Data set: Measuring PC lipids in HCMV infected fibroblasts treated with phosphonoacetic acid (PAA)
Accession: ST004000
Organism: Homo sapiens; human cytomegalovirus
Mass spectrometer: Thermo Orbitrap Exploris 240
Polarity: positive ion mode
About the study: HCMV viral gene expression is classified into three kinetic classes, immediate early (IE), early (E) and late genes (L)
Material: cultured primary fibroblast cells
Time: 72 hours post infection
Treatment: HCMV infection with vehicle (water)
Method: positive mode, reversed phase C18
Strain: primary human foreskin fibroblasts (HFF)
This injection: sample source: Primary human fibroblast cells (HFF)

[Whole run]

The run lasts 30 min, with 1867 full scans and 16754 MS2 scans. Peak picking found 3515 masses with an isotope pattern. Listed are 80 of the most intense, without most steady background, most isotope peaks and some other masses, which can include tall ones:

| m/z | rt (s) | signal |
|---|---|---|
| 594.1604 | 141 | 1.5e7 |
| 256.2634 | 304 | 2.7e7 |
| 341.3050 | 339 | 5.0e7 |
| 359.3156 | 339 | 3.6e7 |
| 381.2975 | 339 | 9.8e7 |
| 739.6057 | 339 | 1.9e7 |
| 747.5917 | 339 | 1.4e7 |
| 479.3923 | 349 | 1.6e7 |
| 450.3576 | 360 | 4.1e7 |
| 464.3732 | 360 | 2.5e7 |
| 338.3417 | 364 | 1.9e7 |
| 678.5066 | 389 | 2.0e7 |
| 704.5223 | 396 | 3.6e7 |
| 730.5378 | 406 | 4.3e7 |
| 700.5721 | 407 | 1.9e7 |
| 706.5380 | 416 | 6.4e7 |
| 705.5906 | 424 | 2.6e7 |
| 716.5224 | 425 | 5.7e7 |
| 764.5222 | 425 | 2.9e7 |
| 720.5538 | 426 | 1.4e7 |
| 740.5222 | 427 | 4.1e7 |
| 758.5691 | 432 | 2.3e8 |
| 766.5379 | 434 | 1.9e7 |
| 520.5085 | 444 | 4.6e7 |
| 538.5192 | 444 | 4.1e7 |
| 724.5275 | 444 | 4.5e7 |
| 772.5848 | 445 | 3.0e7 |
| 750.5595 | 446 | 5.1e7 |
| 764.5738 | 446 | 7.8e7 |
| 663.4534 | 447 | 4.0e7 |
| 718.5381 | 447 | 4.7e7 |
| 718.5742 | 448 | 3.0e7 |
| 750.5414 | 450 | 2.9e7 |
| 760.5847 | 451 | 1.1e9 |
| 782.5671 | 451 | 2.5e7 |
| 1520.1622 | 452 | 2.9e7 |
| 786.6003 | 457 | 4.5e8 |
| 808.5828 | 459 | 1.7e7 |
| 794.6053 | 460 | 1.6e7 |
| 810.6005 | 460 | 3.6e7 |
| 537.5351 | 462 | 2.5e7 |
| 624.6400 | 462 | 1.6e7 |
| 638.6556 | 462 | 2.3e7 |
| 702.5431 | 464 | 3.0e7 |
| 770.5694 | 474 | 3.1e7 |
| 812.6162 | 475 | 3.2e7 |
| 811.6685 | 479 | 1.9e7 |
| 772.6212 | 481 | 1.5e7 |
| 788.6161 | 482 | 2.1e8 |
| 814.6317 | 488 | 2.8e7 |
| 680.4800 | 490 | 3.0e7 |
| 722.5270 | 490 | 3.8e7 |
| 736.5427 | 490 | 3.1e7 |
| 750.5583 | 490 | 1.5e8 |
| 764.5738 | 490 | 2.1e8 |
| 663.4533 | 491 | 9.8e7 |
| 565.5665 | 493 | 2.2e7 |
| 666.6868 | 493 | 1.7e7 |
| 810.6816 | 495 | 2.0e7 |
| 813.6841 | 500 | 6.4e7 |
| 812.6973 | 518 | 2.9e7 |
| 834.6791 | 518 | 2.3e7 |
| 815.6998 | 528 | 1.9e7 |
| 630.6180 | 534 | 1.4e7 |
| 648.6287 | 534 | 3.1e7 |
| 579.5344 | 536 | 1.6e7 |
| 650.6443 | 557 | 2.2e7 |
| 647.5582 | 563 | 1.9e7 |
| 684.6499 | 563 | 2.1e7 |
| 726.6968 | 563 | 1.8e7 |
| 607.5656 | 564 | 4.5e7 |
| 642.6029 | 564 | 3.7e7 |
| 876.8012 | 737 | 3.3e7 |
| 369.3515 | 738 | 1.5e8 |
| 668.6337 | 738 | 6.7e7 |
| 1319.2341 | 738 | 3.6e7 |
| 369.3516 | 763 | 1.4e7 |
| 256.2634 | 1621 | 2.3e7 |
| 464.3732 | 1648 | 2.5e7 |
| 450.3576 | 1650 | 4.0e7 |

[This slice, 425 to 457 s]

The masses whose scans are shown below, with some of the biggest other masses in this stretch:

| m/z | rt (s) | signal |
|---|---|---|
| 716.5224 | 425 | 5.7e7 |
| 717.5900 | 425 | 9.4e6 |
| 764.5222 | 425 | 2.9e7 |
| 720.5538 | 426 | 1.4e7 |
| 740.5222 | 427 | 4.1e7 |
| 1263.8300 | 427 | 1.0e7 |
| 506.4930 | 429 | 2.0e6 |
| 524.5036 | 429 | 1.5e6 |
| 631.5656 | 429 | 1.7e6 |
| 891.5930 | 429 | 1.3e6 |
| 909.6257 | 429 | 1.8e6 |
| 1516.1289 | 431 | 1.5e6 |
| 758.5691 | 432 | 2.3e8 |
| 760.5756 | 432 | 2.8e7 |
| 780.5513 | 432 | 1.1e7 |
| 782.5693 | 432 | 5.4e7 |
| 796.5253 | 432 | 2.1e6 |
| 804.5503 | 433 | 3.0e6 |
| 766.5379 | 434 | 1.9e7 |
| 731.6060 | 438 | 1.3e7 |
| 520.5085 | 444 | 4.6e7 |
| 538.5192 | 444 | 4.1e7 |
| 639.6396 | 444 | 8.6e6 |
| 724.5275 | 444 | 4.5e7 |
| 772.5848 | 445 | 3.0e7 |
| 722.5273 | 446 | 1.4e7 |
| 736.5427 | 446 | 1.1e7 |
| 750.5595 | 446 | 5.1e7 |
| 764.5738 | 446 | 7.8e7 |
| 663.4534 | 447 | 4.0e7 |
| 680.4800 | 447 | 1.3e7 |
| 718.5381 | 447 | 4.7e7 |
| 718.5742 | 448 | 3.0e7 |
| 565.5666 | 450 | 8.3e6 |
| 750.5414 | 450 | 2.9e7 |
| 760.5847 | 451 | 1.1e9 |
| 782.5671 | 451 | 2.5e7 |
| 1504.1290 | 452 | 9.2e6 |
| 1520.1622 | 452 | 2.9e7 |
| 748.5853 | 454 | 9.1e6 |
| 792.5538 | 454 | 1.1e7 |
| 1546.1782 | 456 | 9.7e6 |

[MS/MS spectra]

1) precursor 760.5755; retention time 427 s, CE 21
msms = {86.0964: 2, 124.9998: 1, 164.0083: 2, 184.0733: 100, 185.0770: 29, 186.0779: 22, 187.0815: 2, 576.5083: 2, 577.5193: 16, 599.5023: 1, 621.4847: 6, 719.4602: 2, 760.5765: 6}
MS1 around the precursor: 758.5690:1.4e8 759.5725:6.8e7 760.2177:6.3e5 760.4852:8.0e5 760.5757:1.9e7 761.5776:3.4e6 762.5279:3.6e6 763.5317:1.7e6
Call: Lipid PC 34:2 (C42H80NO8P, [M+H]+); chains and positions are not fixed. The selected precursor is its M+2 isotope peak. Confidence 0.92.

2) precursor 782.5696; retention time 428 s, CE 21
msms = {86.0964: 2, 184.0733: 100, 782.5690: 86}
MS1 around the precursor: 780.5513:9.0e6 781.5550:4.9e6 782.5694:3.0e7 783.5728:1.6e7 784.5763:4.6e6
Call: Lipid PC 36:4 (C44H80NO8P, [M+H]+); chains and positions are not fixed. Confidence 0.93.
Peaks: 184.0733 C5H15NO4P+ | 782.5690 precursor

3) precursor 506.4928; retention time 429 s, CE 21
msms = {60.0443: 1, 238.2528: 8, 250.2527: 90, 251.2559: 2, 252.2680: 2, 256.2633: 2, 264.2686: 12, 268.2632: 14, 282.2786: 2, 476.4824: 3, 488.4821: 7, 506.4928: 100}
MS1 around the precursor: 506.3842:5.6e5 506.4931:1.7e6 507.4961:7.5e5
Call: The ion is C33H64NO2+. Confidence 1.00.
Peaks: 238.2528 C16H32N+ | 250.2527 C17H32N+ | 264.2686 C18H34N+ | 268.2632 C17H34NO+ | 488.4821 C33H62NO+ (loss of H2O) | 506.4928 precursor

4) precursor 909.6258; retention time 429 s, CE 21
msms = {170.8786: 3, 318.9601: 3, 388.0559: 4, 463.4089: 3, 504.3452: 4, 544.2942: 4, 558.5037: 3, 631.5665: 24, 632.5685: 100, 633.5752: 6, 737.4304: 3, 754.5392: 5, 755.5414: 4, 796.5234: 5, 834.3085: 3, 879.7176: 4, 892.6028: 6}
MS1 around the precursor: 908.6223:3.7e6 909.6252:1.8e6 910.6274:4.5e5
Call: The ion is C47H91NO13P+. The selected precursor is its M+1 isotope peak.

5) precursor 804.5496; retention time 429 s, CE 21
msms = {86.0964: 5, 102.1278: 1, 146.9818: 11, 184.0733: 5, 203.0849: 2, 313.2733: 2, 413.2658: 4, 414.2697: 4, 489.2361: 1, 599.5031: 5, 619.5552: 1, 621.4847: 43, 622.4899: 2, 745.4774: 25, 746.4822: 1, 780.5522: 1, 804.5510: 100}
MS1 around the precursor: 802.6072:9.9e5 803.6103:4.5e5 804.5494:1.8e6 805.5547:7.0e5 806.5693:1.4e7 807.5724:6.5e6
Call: Comes out with scan 2, and together they fit one molecule, C44H80NO8P, as [M+H]+ there and [M+Na]+ here. The ion is then C44H80NNaO8P+.
Peaks: 86.0964 C5H12N+ | 146.9818 C2H5NaO4P+ | 203.0849 C16H11+ | 599.5031 C39H67O4+ | 745.4774 C41H71NaO8P+ (loss of C3H9N) | 804.5510 precursor

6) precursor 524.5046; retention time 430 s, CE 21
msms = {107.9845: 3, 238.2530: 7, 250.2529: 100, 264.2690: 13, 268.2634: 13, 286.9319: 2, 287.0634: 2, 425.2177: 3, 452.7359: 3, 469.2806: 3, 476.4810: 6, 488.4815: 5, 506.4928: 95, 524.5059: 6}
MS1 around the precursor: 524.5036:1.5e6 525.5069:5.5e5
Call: A weak lead: Cer 33:1;O2, C33H65NO3, [M+H]+. Confidence 0.52.
Peaks: 238.2530 C16H32N+ | 250.2529 C17H32N+ | 264.2690 C18H34N+ | 268.2634 C17H34NO+ | 488.4815 C33H62NO+ (loss of 2 H2O) | 506.4928 C33H64NO2+ (loss of H2O) | 524.5059 precursor

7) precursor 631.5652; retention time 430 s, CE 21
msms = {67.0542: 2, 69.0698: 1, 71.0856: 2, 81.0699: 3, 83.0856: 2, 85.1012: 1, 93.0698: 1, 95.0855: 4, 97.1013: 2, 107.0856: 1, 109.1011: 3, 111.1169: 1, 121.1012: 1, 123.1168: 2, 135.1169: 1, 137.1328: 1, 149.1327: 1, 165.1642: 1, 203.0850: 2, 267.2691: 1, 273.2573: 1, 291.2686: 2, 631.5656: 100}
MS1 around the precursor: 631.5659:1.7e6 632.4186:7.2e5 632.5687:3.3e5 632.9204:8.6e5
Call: The ion is C41H75O4+. Confidence 0.95.
Peaks: 67.0542 C5H7+ | 69.0698 C5H9+ | 71.0856 C5H11+ | 81.0699 C6H9+ | 83.0856 C6H11+ | 85.1012 C6H13+ | 93.0698 C7H9+ | 95.0855 C7H11+ | 97.1013 C7H13+ | 107.0856 C8H11+ | 109.1011 C8H13+ | 111.1169 C8H15+ | 121.1012 C9H13+ | 123.1168 C9H15+ | 135.1169 C10H15+ | 137.1328 C10H17+ | 149.1327 C11H17+ | 165.1642 C12H21+ | 267.2691 C18H35O+ | 273.2573 C20H33+ | 291.2686 C20H35O+ | 631.5656 precursor

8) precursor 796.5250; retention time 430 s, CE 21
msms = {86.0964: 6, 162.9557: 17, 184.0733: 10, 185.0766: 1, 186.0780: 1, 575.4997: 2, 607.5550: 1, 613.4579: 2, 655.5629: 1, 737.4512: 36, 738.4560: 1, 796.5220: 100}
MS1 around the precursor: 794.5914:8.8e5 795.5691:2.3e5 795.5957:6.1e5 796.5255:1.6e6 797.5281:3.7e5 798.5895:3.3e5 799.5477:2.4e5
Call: Tentative composition C42H80KNO8P+. Confidence 0.50.
Peaks: 86.0964 C5H12N+ | 162.9557 C2H5KO4P+ | 737.4512 C39H71KO8P+ (loss of C3H9N) | 796.5220 precursor

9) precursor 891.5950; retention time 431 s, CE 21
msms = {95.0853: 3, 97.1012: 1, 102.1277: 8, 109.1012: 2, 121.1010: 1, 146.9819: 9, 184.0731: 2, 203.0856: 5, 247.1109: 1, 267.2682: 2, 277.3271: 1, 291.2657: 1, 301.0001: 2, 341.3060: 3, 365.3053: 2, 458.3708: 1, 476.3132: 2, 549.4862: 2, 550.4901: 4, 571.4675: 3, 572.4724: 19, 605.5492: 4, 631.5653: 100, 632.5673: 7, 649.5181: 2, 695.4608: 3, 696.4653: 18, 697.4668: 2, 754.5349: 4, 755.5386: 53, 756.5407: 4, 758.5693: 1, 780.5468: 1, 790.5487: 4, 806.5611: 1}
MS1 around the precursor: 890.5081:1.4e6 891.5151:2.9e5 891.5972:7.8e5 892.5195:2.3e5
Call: Ion C47H88O13P+, likely [M+H]+ of C47H87O13P; structure open. Confidence 0.92. Class: Glycerophospholipids.
Peaks: 203.0856 C16H11+ | 631.5653 C41H75O4+ | 755.5386 C46H76O6P+

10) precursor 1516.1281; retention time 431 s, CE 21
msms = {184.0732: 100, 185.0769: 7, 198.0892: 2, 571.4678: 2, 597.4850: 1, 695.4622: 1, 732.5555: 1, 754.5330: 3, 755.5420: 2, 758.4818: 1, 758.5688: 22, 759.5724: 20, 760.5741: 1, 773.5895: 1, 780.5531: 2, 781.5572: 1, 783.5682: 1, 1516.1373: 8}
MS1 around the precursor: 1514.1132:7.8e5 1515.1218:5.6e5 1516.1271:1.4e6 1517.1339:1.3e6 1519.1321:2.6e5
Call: Comes out with scan 8, and together they fit one molecule, C42H80NO8P, as [M+K]+ there and [2M+H]+ here. Lipid PC 34:2 (C42H80NO8P, [2M+H]+); chains and positions are not fixed. This ion alone may not settle the call. Confidence 0.93.
Peaks: 184.0732 C5H15NO4P+ | 1516.1373 precursor

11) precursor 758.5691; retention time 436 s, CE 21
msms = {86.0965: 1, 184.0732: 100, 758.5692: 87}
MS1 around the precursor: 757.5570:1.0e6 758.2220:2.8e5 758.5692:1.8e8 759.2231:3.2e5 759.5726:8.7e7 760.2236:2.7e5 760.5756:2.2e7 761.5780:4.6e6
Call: Comes out with scan 10, and together they fit one molecule, C42H80NO8P, as [2M+H]+ there and [M+H]+ here. The ion is then C42H81NO8P+.
Peaks: 184.0732 C5H15NO4P+ | 758.5692 precursor

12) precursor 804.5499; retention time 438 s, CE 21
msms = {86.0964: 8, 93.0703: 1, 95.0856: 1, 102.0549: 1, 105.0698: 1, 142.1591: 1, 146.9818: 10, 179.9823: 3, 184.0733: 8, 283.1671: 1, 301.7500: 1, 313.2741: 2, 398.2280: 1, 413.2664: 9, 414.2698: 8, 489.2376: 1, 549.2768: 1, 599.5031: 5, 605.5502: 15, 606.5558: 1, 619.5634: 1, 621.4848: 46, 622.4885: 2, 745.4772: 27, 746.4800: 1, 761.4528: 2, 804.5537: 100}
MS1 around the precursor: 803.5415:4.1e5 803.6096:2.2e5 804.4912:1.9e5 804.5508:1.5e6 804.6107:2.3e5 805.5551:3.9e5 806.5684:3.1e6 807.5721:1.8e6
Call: Comes out with scan 2, and the two masses fit one molecule, C44H80NO8P, as [M+H]+ there and [M+Na]+ here. So this ion is probably C44H80NNaO8P+.
Peaks: 86.0964 C5H12N+ | 146.9818 C2H5NaO4P+ | 179.9823 C5H4NNaO3P+ | 599.5031 C39H67O4+ | 605.5502 C39H73O4+ | 745.4772 C41H71NaO8P+ (loss of C3H9N) | 804.5537 precursor

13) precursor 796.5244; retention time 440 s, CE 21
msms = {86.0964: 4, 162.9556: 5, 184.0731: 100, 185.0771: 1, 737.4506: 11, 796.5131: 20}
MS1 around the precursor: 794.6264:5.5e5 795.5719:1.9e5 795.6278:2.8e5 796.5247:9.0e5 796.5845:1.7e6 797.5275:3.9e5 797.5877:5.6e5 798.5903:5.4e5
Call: Elutes with scan 10, and the two masses fit one molecule, C42H80NO8P, as [2M+H]+ there and [M+K]+ here. Lipid PC 34:2 (C42H80NO8P, [M+K]+); chains and positions are not fixed. This ion alone may not settle the call. Confidence 0.93.
Peaks: 162.9556 C2H5KO4P+ | 737.4506 C39H71KO8P+ (loss of C3H9N)

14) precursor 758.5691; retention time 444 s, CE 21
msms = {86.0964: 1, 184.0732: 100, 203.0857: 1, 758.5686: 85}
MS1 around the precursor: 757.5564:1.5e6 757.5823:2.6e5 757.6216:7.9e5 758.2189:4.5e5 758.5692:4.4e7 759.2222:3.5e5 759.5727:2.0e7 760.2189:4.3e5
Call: This mass peaks at the same time as that of scan 10, and the two masses fit one molecule, C42H80NO8P, as [2M+H]+ there and [M+H]+ here. So this ion is probably C42H81NO8P+.
Peaks: 184.0732 C5H15NO4P+ | 758.5686 precursor

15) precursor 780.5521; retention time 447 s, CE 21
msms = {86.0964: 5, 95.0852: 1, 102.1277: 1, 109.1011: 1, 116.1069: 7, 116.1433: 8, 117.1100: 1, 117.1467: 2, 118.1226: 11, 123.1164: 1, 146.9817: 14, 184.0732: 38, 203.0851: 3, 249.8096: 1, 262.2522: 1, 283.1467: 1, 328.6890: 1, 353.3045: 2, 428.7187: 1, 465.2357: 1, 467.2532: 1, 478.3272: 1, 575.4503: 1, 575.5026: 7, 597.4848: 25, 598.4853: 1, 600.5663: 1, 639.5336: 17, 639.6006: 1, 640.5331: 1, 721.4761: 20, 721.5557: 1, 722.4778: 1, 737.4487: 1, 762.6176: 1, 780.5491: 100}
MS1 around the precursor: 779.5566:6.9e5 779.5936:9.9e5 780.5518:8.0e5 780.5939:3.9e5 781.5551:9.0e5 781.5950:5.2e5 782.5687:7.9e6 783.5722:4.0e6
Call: This mass peaks at the same time as that of scan 10, and the two masses fit one molecule, C42H80NO8P, as [2M+H]+ there and [M+Na]+ here. Without that clue: Neutral losses: C2H8NO4P to 639.5336. Formula: undetermined. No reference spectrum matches.

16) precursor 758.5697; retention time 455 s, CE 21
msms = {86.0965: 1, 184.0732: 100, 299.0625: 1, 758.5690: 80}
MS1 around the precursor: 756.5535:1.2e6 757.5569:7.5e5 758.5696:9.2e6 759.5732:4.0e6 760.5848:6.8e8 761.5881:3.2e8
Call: This mass peaks at the same time as that of scan 10, and the two masses fit one molecule, C42H80NO8P, as [2M+H]+ there and [M+H]+ here. That would make the ion C42H81NO8P+.
Peaks: 184.0732 C5H15NO4P+ | 758.5690 precursor

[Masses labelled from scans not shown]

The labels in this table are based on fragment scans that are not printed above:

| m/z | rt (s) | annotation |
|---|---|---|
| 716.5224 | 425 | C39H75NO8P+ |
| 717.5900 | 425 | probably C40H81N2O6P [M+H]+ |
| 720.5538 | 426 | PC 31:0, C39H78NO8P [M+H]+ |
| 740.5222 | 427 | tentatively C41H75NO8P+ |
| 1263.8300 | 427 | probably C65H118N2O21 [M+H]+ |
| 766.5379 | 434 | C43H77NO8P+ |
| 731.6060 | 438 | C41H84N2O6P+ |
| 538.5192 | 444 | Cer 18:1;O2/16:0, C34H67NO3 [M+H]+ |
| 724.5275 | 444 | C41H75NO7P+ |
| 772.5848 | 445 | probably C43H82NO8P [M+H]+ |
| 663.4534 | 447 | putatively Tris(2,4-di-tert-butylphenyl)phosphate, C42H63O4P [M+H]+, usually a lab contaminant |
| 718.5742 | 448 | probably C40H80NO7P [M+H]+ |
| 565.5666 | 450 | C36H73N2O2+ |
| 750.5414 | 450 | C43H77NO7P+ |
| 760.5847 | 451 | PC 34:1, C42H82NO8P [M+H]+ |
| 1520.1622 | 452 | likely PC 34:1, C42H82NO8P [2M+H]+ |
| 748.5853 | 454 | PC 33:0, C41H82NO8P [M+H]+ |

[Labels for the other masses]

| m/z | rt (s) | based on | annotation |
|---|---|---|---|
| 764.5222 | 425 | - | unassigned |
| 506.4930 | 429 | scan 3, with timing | probably [M+H-H2O]+ of the molecule that gives 524.5036 (tentatively Cer 33:1;O2) |
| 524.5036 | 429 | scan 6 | tentatively Cer 33:1;O2, C33H65NO3 [M+H]+ |
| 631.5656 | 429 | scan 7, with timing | C41H75O4+, probably an in-source fragment of the molecule that gives 891.5930 (C47H87O13P) |
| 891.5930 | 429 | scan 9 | probably C47H87O13P [M+H]+ |
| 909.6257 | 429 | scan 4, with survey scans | probably an isotope peak of 908.6215 |
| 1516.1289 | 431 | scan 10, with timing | probably [2M+H]+ of the molecule that gives 796.5253 (likely PC 34:2) |
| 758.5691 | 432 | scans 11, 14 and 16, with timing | probably [M+H]+ of the molecule that gives 796.5253 (likely PC 34:2) |
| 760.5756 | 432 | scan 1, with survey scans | probably an isotope peak of 758.5691 |
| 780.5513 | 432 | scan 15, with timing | probably [M+Na]+ of the molecule that gives 796.5253 (likely PC 34:2) |
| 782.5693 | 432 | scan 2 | PC 36:4, C44H80NO8P [M+H]+ |
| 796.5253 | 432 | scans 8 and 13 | likely PC 34:2, C42H80NO8P [M+K]+ |
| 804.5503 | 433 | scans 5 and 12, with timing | probably [M+Na]+ of the molecule that gives 782.5693 (PC 36:4) |
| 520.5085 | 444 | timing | probably [M+H-H2O]+ of the molecule that gives 538.5192 (Cer 18:1;O2/16:0) |
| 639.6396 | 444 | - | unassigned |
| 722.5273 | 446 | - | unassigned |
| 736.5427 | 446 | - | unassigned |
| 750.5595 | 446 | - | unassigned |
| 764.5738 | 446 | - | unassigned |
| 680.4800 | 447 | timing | probably [M+NH4]+ of the molecule that gives 663.4534 (putatively Tris(2,4-di-tert-butylphenyl)phosphate), usually a lab contaminant |
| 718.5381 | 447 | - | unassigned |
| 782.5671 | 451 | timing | probably [M+Na]+ of the molecule that gives 760.5847 (PC 34:1) |
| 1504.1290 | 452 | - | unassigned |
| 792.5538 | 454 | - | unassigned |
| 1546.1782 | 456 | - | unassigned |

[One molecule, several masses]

- At 429 s, 2 masses probably come from one molecule, tentatively Cer 33:1;O2 (C33H65NO3): 524.5036 [M+H]+ and 506.4930 [M+H-H2O]+.
- At 429 s, 2 masses probably come from one molecule, C47H87O13P: 891.5930 [M+H]+ and 631.5656 fragment.
- At 432 s, 2 masses probably come from one molecule, PC 36:4 (C44H80NO8P): 782.5693 [M+H]+ and 804.5503 [M+Na]+.
- At 432 s, 4 masses probably come from one molecule, likely PC 34:2 (C42H80NO8P): 796.5253 [M+K]+, 758.5691 [M+H]+, 780.5513 [M+Na]+ and 1516.1289 [2M+H]+.
- At 444 s, 2 masses probably come from one molecule, Cer 18:1;O2/16:0 (C34H67NO3): 538.5192 [M+H]+ and 520.5085 [M+H-H2O]+.
- At 447 s, 2 masses probably come from one molecule, putatively Tris(2,4-di-tert-butylphenyl)phosphate (C42H63O4P), usually a lab contaminant: 663.4534 [M+H]+ and 680.4800 [M+NH4]+.
- At 451 s, 2 masses probably come from one molecule, PC 34:1 (C42H82NO8P): 760.5847 [M+H]+ and 782.5671 [M+Na]+.